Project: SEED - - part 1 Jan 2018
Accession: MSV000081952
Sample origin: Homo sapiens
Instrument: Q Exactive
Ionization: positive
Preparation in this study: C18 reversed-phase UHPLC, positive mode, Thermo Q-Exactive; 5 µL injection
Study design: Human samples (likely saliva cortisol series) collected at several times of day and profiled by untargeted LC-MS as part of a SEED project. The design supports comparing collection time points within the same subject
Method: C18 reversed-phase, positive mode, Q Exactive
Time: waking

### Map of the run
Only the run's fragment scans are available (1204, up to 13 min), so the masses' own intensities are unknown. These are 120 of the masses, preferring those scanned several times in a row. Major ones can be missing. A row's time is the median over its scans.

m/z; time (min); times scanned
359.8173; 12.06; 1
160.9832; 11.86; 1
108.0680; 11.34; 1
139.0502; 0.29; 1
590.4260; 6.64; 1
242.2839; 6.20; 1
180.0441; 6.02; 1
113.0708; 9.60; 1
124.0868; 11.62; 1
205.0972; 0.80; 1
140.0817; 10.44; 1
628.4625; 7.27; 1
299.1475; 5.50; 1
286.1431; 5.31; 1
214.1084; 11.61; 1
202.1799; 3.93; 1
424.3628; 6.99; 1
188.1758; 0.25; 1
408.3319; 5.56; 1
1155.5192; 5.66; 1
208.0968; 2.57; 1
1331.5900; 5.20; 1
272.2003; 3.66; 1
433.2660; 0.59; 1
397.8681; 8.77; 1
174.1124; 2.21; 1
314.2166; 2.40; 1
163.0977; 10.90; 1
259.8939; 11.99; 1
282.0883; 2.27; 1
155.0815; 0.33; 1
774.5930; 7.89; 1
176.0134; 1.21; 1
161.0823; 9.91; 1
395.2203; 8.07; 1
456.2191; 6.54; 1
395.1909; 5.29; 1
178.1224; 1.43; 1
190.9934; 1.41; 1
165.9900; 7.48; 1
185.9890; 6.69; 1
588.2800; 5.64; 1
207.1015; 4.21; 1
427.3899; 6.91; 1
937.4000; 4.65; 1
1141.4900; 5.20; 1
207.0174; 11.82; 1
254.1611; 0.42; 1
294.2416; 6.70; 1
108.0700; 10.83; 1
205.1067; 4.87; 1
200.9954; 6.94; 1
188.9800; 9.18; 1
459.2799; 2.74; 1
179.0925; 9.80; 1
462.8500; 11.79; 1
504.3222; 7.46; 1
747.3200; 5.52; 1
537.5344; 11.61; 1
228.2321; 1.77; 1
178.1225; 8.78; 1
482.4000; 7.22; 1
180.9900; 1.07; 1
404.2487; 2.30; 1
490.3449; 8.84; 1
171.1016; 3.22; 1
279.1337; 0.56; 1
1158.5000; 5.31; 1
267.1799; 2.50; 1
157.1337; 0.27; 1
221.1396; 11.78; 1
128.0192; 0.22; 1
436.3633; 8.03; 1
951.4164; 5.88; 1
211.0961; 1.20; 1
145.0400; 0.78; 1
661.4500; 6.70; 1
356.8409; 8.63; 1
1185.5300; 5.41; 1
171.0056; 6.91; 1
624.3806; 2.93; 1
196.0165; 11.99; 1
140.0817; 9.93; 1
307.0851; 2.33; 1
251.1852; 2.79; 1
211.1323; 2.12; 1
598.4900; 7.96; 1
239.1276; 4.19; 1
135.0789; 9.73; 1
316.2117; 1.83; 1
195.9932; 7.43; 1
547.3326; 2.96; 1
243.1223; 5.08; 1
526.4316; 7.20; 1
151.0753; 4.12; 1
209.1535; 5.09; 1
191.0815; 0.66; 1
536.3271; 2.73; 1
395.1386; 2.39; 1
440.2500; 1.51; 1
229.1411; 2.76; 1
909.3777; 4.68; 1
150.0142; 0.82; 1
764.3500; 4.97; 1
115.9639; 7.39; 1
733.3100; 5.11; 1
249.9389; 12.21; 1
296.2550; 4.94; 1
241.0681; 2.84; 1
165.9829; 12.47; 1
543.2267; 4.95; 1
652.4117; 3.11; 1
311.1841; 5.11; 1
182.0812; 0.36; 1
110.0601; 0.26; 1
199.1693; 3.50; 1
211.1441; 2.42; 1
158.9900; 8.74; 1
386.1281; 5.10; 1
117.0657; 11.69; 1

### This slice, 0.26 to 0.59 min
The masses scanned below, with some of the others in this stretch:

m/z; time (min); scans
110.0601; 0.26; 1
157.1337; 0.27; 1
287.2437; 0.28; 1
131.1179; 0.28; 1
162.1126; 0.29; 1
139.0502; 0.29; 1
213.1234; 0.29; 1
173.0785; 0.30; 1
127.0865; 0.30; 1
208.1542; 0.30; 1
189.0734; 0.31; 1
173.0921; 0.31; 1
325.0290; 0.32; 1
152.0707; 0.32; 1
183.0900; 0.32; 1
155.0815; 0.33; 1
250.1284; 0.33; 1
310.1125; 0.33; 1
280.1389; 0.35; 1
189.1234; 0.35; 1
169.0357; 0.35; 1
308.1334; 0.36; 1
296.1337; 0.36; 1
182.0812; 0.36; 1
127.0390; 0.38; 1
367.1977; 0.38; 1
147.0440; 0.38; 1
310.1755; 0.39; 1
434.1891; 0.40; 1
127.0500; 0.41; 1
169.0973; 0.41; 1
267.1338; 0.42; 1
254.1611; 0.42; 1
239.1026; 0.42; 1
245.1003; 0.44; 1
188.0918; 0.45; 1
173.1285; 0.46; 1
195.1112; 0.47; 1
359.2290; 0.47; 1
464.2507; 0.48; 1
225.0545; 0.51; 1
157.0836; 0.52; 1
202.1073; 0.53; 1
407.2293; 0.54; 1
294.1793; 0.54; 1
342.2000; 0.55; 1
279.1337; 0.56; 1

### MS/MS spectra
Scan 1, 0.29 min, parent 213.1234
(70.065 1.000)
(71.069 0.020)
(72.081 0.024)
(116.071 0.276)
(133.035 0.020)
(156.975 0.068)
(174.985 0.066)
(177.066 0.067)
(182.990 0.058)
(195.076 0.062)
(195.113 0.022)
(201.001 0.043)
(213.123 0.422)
Likely Pro-Pro, O=C(O)C1CCCN1C(=O)C1CCCN1 or a close isomer (C10H16N2O3, [M+H]+). Likely class: Carboxylic acids and derivatives. A better scan would help confirm this.
Assigned peaks:
  m/z 70.065 C4H8N+
  m/z 116.071 C5H10NO2+ (C5H7NO lost)
  m/z 213.123 C10H17N2O3+ precursor

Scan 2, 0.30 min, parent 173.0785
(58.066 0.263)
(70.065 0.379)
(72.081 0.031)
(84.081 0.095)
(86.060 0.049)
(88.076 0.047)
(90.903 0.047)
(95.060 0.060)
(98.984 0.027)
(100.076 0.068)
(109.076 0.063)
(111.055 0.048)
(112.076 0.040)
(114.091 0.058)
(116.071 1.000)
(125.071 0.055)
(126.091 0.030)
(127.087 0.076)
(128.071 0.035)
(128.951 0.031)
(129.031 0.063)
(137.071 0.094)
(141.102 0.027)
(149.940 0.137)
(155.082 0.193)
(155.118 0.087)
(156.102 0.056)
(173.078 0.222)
Low-mass fragments fit 127.087 C6H11N2O+, 125.071 C6H9N2O+, 116.071 C5H10NO2+, 109.076 C6H9N2+, 100.076 C5H10NO+, 95.060 C5H7N2+, 70.065 C4H8N+. Formula: undetermined. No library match.

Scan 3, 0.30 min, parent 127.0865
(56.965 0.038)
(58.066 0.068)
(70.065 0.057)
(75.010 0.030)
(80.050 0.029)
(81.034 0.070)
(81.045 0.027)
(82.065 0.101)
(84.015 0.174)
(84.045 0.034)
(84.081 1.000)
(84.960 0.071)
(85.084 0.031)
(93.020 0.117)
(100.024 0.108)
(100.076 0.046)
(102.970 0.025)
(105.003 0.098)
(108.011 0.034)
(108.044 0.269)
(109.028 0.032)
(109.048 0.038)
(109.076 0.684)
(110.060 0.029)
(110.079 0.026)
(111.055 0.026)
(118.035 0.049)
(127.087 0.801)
Likely formula C6H10N2O ([M+H]+, ion C6H11N2O+).
Assigned peaks:
  m/z 58.066 C3H8N+ (C3H3NO lost)
  m/z 70.065 C4H8N+ (C2H3NO lost)
  m/z 81.034 C5H5O+ (CH6N2 lost)
  m/z 82.065 C5H8N+ (CH3NO lost)
  m/z 84.081 C5H10N+ (HNCO lost)
  m/z 100.076 C5H10NO+ (HCN lost)
  m/z 109.076 C6H9N2+ (H2O lost)
  m/z 127.087 C6H11N2O+ precursor

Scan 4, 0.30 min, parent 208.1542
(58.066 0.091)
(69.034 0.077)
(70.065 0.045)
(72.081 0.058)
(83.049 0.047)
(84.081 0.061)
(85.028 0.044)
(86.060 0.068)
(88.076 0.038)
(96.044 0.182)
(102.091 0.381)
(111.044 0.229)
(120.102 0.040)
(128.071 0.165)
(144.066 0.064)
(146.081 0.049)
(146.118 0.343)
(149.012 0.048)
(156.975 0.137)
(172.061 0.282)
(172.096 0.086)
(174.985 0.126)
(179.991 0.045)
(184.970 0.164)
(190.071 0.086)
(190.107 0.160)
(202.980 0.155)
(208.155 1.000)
Best ion formula, uncertain: C9H22NO4+.
Assigned peaks:
  m/z 58.066 C3H8N+
  m/z 69.034 C4H5O+
  m/z 70.065 C4H8N+
  m/z 72.081 C4H10N+
  m/z 83.049 C5H7O+
  m/z 84.081 C5H10N+
  m/z 85.028 C4H5O2+
  m/z 86.060 C4H8NO+
  m/z 88.076 C4H10NO+
  m/z 96.044 C5H6NO+
  m/z 102.091 C5H12NO+
  m/z 111.044 C6H7O2+
  m/z 120.102 C5H14NO2+ (C4H8O2 lost)
  m/z 128.071 C6H10NO2+
  m/z 146.081 C6H12NO3+
  m/z 146.118 C7H16NO2+ (C2H6O2 lost)
  m/z 208.155 C9H22NO4+ precursor

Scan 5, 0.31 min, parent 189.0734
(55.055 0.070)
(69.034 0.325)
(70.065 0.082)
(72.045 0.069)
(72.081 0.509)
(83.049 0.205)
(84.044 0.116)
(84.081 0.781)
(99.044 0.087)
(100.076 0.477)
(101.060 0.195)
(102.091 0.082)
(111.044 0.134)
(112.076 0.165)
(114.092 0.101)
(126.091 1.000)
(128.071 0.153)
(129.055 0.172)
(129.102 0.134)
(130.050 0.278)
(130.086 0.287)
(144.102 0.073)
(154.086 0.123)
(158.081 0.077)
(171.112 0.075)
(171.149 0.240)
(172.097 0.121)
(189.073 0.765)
Low-mass fragments fit 130.050 C5H8NO3+, 112.076 C6H10NO+, 84.081 C5H10N+, 84.044 C4H6NO+, 72.045 C3H6NO+, 70.065 C4H8N+. Formula: undetermined. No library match.

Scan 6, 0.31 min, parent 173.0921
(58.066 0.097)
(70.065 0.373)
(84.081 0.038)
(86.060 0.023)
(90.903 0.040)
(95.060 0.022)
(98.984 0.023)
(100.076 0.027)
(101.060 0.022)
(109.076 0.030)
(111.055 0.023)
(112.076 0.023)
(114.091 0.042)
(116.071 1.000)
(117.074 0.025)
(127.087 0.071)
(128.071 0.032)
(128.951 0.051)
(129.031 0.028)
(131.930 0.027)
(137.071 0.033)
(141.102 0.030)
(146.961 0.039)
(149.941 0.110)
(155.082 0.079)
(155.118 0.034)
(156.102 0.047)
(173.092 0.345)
Likely Glycyl-L-proline, NCC(=O)N1CCCC1C(=O)O or a close isomer (C7H12N2O3, [M+H]+). Likely class: Carboxylic acids and derivatives.
Assigned peaks:
  m/z 58.066 C3H8N+
  m/z 70.065 C4H8N+
  m/z 114.091 C6H12NO+ (CHNO2 lost)
  m/z 116.071 C5H10NO2+ (C2H3NO lost)
  m/z 127.087 C6H11N2O+ (CH2O2 lost)
  m/z 155.082 C7H11N2O2+ (H2O lost)
  m/z 173.092 C7H13N2O3+ precursor

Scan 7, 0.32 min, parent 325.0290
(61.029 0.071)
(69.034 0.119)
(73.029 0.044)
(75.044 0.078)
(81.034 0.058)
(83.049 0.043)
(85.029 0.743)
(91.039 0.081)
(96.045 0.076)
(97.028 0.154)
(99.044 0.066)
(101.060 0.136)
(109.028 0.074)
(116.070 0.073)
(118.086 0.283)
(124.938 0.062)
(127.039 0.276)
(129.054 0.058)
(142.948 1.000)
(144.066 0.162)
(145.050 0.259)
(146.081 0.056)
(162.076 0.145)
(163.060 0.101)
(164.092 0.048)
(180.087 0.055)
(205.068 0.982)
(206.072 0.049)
Low-mass fragments fit 127.039 C6H7O3+, 118.086 C5H12NO2+, 116.070 C5H10NO2+, 109.028 C6H5O2+, 101.060 C5H9O2+, 99.044 C5H7O2+, 97.028 C5H5O2+, 96.045 C5H6NO+, 91.039 C3H7O3+, 85.029 C4H5O2+, 81.034 C5H5O+, 75.044 C3H7O2+, 69.034 C4H5O+, 61.029 C2H5O2+. Formula: undetermined. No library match.

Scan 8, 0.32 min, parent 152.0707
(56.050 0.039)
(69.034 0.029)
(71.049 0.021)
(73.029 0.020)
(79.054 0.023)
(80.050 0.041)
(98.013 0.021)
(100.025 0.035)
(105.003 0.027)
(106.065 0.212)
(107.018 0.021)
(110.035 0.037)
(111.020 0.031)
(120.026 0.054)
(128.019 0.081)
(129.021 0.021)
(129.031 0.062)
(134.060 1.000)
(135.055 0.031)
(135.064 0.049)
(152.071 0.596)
Ion formula C8H10NO2+; adduct and structure open. A better scan would help confirm this.
Assigned peaks:
  m/z 80.050 C5H6N+ (C3H4O2 lost)
  m/z 106.065 C7H8N+ (CH2O2 lost)
  m/z 134.060 C8H8NO+ (H2O lost)
  m/z 152.071 C8H10NO2+ precursor

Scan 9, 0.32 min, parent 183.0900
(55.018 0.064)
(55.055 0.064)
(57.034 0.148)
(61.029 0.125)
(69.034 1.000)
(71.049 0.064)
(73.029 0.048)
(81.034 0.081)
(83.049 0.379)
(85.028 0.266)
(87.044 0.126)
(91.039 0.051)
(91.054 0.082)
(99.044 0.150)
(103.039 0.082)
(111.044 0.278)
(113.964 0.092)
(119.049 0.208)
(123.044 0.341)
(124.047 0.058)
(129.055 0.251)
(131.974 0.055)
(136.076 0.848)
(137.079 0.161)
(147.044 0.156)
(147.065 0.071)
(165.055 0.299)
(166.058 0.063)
Low-mass fragments fit 136.076 C8H10NO+, 129.055 C6H9O3+, 123.044 C7H7O2+, 111.044 C6H7O2+, 91.054 C7H7+, 61.029 C2H5O2+, 55.055 C4H7+. Candidate ion formulas, none certain: C5H16N2O3P+ 0.37. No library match.

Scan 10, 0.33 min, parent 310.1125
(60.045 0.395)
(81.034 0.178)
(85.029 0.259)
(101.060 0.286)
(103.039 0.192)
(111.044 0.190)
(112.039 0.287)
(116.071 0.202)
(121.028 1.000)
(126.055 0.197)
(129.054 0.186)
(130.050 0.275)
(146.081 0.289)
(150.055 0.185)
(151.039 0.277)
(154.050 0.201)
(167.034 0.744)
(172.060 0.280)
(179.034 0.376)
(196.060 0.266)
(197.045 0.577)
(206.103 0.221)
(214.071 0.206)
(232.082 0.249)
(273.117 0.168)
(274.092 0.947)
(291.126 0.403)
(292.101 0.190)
Tentatively N-acetylneuraminate, CC(=O)NC1C(O)CC(O)(C(=O)O)OC1C(O)C(O)CO (C11H19NO9, [M+H]+). Likely class: Organooxygen compounds.
Assigned peaks:
  m/z 60.045 C2H6NO+
  m/z 81.034 C5H5O+
  m/z 85.029 C4H5O2+
  m/z 101.060 C5H9O2+
  m/z 103.039 C4H7O3+
  m/z 111.044 C6H7O2+
  m/z 112.039 C5H6NO2+
  m/z 116.071 C5H10NO2+
  m/z 121.028 C7H5O2+
  m/z 126.055 C6H8NO2+
  m/z 129.054 C6H9O3+
  m/z 130.050 C5H8NO3+
  m/z 146.081 C6H12NO3+
  m/z 150.055 C8H8NO2+
  m/z 151.039 C8H7O3+
  m/z 154.050 C7H8NO3+
  m/z 167.034 C8H7O4+
  m/z 172.060 C7H10NO4+
  m/z 179.034 C9H7O4+
  m/z 196.060 C9H10NO4+
  m/z 197.045 C9H9O5+
  m/z 206.103 C8H16NO5+
  m/z 214.071 C9H12NO5+
  m/z 232.082 C9H14NO6+ (C2H6O3 lost)
  m/z 274.092 C11H16NO7+ (2 H2O lost)
Possible structures for C11H19NO9 [M+H]+ (probability):
  N-acetylneuraminate, CC(=O)NC1C(O)CC(O)(C(=O)O)OC1C(O)C(O)CO, p=0.65
  Aceneuramic acid, CC(=O)NC(C(O)CC(=O)C(=O)O)C(O)C(O)C(O)CO, p=0.06
  something else, p=0.29

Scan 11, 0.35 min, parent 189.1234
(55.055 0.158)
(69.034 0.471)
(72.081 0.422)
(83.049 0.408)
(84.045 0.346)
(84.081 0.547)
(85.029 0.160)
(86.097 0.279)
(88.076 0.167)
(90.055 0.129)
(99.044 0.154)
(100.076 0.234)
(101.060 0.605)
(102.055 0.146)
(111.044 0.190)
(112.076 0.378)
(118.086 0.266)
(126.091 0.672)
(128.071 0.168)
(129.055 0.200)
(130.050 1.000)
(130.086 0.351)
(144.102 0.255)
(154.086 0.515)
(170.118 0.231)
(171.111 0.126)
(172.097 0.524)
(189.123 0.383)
Likely formula C8H16N2O3 ([M+H]+, ion C8H17N2O3+).
Assigned peaks:
  m/z 55.055 C4H7+
  m/z 69.034 C4H5O+
  m/z 72.081 C4H10N+
  m/z 83.049 C5H7O+
  m/z 84.045 C4H6NO+
  m/z 84.081 C5H10N+
  m/z 85.029 C4H5O2+
  m/z 86.097 C5H12N+
  m/z 88.076 C4H10NO+
  m/z 90.055 C3H8NO2+ (C5H9NO lost)
  m/z 99.044 C5H7O2+ (C3H10N2O lost)
  m/z 100.076 C5H10NO+ (C3H7NO2 lost)
  m/z 101.060 C5H9O2+ (C3H8N2O lost)
  m/z 102.055 C4H8NO2+ (C4H9NO lost)
  m/z 111.044 C6H7O2+
  m/z 112.076 C6H10NO+ (C2H7NO2 lost)
  m/z 118.086 C5H12NO2+ (C3H5NO lost)
  m/z 126.091 C7H12NO+ (CH5NO2 lost)
  m/z 128.071 C6H10NO2+ (C2H7NO lost)
  m/z 129.055 C6H9O3+ (C2H8N2 lost)
  m/z 130.050 C5H8NO3+ (C3H9N lost)
  m/z 130.086 C6H12NO2+ (C2H5NO lost)
  m/z 144.102 C7H14NO2+ (CH3NO lost)
  m/z 154.086 C8H12NO2+ (H2O + NH3 lost)
  m/z 172.097 C8H14NO3+ (NH3 lost)
  m/z 189.123 C8H17N2O3+ precursor

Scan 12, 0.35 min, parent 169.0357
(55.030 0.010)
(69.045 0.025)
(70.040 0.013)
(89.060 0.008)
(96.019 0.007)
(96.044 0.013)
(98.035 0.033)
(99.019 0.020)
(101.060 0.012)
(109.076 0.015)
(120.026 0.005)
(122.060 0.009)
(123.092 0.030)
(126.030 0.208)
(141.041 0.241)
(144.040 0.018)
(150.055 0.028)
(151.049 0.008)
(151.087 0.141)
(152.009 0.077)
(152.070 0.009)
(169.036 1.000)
[M+H]+ of C5H4N4O3, probably Uric acid, O=c1[nH]c(=O)c2[nH]c(O)nc2[nH]1. Likely class: Imidazopyrimidines.
Assigned peaks:
  m/z 55.030 C2H3N2+
  m/z 69.045 C3H5N2+ (C2N2O3 lost)
  m/z 98.035 C3H4N3O+ (C2HNO2 lost)
  m/z 99.019 C3H3N2O2+ (C2H2N2O lost)
  m/z 126.030 C4H4N3O2+ (HNCO lost)
  m/z 141.041 C4H5N4O2+ (CO lost)
  m/z 169.036 C5H5N4O3+ precursor
Possible structures for C5H4N4O3 [M+H]+ (probability):
  Uric acid, O=c1[nH]c(=O)c2[nH]c(O)nc2[nH]1, p=0.86
  2,4-dihydro-1H-pyrazolo[4,3-d]pyrimidine-3,5,7-trione, O=c1[nH]c(=O)c2[nH][nH]c(=O)c2[nH]1, p=0.04
  something else, p=0.10

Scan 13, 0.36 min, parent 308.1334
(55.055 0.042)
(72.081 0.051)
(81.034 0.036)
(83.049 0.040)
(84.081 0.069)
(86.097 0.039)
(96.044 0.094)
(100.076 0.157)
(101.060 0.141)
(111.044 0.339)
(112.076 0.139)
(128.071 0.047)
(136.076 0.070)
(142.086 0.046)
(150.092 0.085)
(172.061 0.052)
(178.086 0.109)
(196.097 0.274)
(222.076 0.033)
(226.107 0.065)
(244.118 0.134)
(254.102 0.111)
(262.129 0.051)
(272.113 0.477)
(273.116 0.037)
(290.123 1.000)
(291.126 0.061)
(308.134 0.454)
Best ion formula, uncertain: C12H22NO8+. A better scan would help confirm this.
Assigned peaks:
  m/z 55.055 C4H7+
  m/z 72.081 C4H10N+
  m/z 83.049 C5H7O+
  m/z 84.081 C5H10N+
  m/z 96.044 C5H6NO+
  m/z 100.076 C5H10NO+
  m/z 101.060 C5H9O2+
  m/z 111.044 C6H7O2+
  m/z 112.076 C6H10NO+
  m/z 128.071 C6H10NO2+
  m/z 136.076 C8H10NO+
  m/z 142.086 C7H12NO2+
  m/z 150.092 C9H12NO+
  m/z 172.061 C7H10NO4+
  m/z 178.086 C10H12NO2+
  m/z 196.097 C10H14NO3+
  m/z 226.107 C11H16NO4+
  m/z 244.118 C11H18NO5+ (CH2O2 + H2O lost)
  m/z 254.102 C12H16NO5+ (3 H2O lost)
  m/z 262.129 C11H20NO6+ (CH2O2 lost)
  m/z 272.113 C12H18NO6+ (2 H2O lost)
  m/z 290.123 C12H20NO7+ (H2O lost)
  m/z 308.134 C12H22NO8+ precursor

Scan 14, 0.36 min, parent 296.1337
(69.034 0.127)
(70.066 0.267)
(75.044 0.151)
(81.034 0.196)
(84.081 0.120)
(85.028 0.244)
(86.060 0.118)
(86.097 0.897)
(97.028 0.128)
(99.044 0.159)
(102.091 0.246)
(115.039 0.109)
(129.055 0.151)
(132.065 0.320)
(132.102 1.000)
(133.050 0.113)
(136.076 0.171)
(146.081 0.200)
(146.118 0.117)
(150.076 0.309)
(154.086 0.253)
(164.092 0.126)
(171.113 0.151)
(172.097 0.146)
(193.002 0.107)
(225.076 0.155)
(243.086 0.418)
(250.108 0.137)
Ion formula C11H22NO8+; adduct and structure open. A better scan would help confirm this.
Assigned peaks:
  m/z 69.034 C4H5O+
  m/z 75.044 C3H7O2+
  m/z 81.034 C5H5O+
  m/z 85.028 C4H5O2+
  m/z 97.028 C5H5O2+
  m/z 99.044 C5H7O2+
  m/z 115.039 C5H7O3+
  m/z 129.055 C6H9O3+
  m/z 133.050 C5H9O4+
  m/z 150.076 C5H12NO4+
  m/z 154.086 C8H12NO2+
  m/z 164.092 C6H14NO4+
  m/z 172.097 C8H14NO3+
  m/z 225.076 C11H13O5+
  m/z 243.086 C11H15O6+ (2 H2O + NH3 lost)

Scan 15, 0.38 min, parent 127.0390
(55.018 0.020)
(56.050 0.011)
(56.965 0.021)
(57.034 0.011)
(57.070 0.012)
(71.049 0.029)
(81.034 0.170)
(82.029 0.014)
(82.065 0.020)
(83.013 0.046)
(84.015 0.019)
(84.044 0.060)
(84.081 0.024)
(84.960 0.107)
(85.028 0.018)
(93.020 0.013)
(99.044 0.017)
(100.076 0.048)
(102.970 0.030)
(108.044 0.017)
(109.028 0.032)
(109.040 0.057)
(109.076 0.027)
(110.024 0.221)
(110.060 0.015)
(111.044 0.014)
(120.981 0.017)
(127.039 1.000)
Neutral losses: H2O to 109.028, CH2O2 to 81.034. Low-mass fragments fit 109.028 C6H5O2+, 99.044 C5H7O2+, 85.028 C4H5O2+, 83.013 C4H3O2+, 82.029 C4H4NO+, 81.034 C5H5O+, 71.049 C4H7O+, 55.018 C3H3O+. Formula: undetermined. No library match.

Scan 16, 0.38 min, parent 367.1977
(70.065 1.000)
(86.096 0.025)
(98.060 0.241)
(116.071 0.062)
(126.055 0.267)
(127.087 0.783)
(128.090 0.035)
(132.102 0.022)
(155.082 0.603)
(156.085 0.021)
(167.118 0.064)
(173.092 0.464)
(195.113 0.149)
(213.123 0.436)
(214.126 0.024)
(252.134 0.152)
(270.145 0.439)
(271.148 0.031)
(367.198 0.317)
Tentatively NCC(=O)N1CCCC1C(=O)N1CCCC1C(=O)N1CCCC1C(=O)O or a related isomer (C17H26N4O5, [M+H]+). Likely class: Polypeptides.
Assigned peaks:
  m/z 70.065 C4H8N+
  m/z 98.060 C5H8NO+
  m/z 116.071 C5H10NO2+
  m/z 126.055 C6H8NO2+
  m/z 127.087 C6H11N2O+
  m/z 155.082 C7H11N2O2+
  m/z 167.118 C9H15N2O+
  m/z 173.092 C7H13N2O3+
  m/z 195.113 C10H15N2O2+
  m/z 213.123 C10H17N2O3+
  m/z 252.134 C12H18N3O3+
  m/z 270.145 C12H20N3O4+ (C5H7NO lost)
  m/z 367.198 C17H27N4O5+ precursor

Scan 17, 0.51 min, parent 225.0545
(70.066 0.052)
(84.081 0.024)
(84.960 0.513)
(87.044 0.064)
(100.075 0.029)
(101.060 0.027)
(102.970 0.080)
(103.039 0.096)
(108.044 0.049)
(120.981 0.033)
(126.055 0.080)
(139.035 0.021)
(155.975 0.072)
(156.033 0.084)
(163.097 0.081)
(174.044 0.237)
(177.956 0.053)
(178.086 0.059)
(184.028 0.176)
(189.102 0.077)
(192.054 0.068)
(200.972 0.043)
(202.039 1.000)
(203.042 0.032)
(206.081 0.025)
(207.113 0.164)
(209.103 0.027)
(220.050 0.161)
Likely calcium adduct ion: CaC8H13N2O3+.

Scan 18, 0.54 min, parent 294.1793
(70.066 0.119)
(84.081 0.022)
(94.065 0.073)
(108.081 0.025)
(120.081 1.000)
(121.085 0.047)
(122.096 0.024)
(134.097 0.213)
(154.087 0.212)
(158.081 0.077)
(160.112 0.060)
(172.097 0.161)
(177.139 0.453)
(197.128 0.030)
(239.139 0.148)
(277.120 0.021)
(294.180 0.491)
Low-mass fragments fit 172.097 C8H14NO3+, 158.081 C7H12NO3+, 154.087 C8H12NO2+, 94.065 C6H8N+, 70.066 C4H8N+. Formula: undetermined. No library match.

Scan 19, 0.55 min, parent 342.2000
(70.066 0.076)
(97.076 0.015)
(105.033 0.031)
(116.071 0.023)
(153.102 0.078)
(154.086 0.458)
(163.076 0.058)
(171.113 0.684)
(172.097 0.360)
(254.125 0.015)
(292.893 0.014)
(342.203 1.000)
Best ion formula, uncertain: C16H28N3O5+.
Assigned peaks:
  m/z 70.066 C4H8N+
  m/z 105.033 C7H5O+
  m/z 153.102 C8H13N2O+
  m/z 154.086 C8H12NO2+
  m/z 163.076 C10H11O2+
  m/z 171.113 C8H15N2O2+
  m/z 172.097 C8H14NO3+
  m/z 342.203 C16H28N3O5+ precursor

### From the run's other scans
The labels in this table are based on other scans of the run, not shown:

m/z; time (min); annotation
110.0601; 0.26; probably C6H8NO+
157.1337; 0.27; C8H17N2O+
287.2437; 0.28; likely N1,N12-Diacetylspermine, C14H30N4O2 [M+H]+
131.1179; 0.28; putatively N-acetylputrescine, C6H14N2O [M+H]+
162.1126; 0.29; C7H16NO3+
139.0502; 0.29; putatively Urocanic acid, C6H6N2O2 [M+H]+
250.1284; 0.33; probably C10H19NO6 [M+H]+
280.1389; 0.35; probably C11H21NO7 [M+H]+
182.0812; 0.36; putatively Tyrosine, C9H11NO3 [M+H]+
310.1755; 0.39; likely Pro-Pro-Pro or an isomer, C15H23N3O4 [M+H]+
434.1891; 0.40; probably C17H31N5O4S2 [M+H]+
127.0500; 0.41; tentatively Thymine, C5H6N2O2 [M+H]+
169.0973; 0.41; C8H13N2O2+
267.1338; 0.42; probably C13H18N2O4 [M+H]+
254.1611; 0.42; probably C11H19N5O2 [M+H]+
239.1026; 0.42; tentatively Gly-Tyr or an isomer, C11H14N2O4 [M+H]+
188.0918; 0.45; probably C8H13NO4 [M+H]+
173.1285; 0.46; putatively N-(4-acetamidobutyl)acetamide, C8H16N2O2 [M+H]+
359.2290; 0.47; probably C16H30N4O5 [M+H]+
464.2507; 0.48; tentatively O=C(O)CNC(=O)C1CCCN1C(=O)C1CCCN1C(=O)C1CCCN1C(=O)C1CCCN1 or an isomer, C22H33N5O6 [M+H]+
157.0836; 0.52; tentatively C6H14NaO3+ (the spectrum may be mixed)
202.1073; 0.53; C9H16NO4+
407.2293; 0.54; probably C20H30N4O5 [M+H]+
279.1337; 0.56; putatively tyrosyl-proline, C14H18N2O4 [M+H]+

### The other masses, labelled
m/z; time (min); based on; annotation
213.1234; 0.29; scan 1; likely Pro-Pro or an isomer, C10H16N2O3 [M+H]+
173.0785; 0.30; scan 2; unknown
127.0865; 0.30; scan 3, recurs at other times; probably C6H10N2O [M+H]+ (perhaps background, or a peak's tail)
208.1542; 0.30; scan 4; tentatively C9H22NO4+
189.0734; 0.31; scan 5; unknown
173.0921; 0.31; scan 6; likely Glycyl-L-proline or an isomer, C7H12N2O3 [M+H]+
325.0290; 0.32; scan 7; unknown
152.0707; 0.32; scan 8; probably C8H10NO2+
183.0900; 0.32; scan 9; unknown
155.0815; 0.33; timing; probably [M+H-H2O]+ of the molecule that gives 173.0921 (likely Glycyl-L-proline or an isomer)
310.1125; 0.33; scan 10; tentatively N-acetylneuraminate, C11H19NO9 [M+H]+
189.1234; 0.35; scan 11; probably C8H16N2O3 [M+H]+
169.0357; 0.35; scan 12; likely Uric acid, C5H4N4O3 [M+H]+
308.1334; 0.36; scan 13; tentatively C12H22NO8+
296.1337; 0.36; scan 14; probably C11H22NO8+
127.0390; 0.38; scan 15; unknown
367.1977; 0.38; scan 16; tentatively NCC(=O)N1CCCC1C(=O)N1CCCC1C(=O)N1CCCC1C(=O)O or an isomer, C17H26N4O5 [M+H]+
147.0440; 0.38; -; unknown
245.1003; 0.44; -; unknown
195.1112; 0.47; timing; probably [M+Na]+ of the molecule that gives 173.1285 (putatively N-(4-acetamidobutyl)acetamide)
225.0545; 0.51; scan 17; probably a calcium adduct ion
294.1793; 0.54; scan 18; unknown
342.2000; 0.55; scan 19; tentatively C16H28N3O5+

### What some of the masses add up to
- At 0.31 min, 2 masses probably come from one molecule, likely Glycyl-L-proline or an isomer (C7H12N2O3): 173.0921 [M+H]+ and 155.0815 [M+H-H2O]+.
- At 0.46 min, 2 masses probably come from one molecule, putatively N-(4-acetamidobutyl)acetamide (C8H16N2O2): 173.1285 [M+H]+ and 195.1112 [M+Na]+.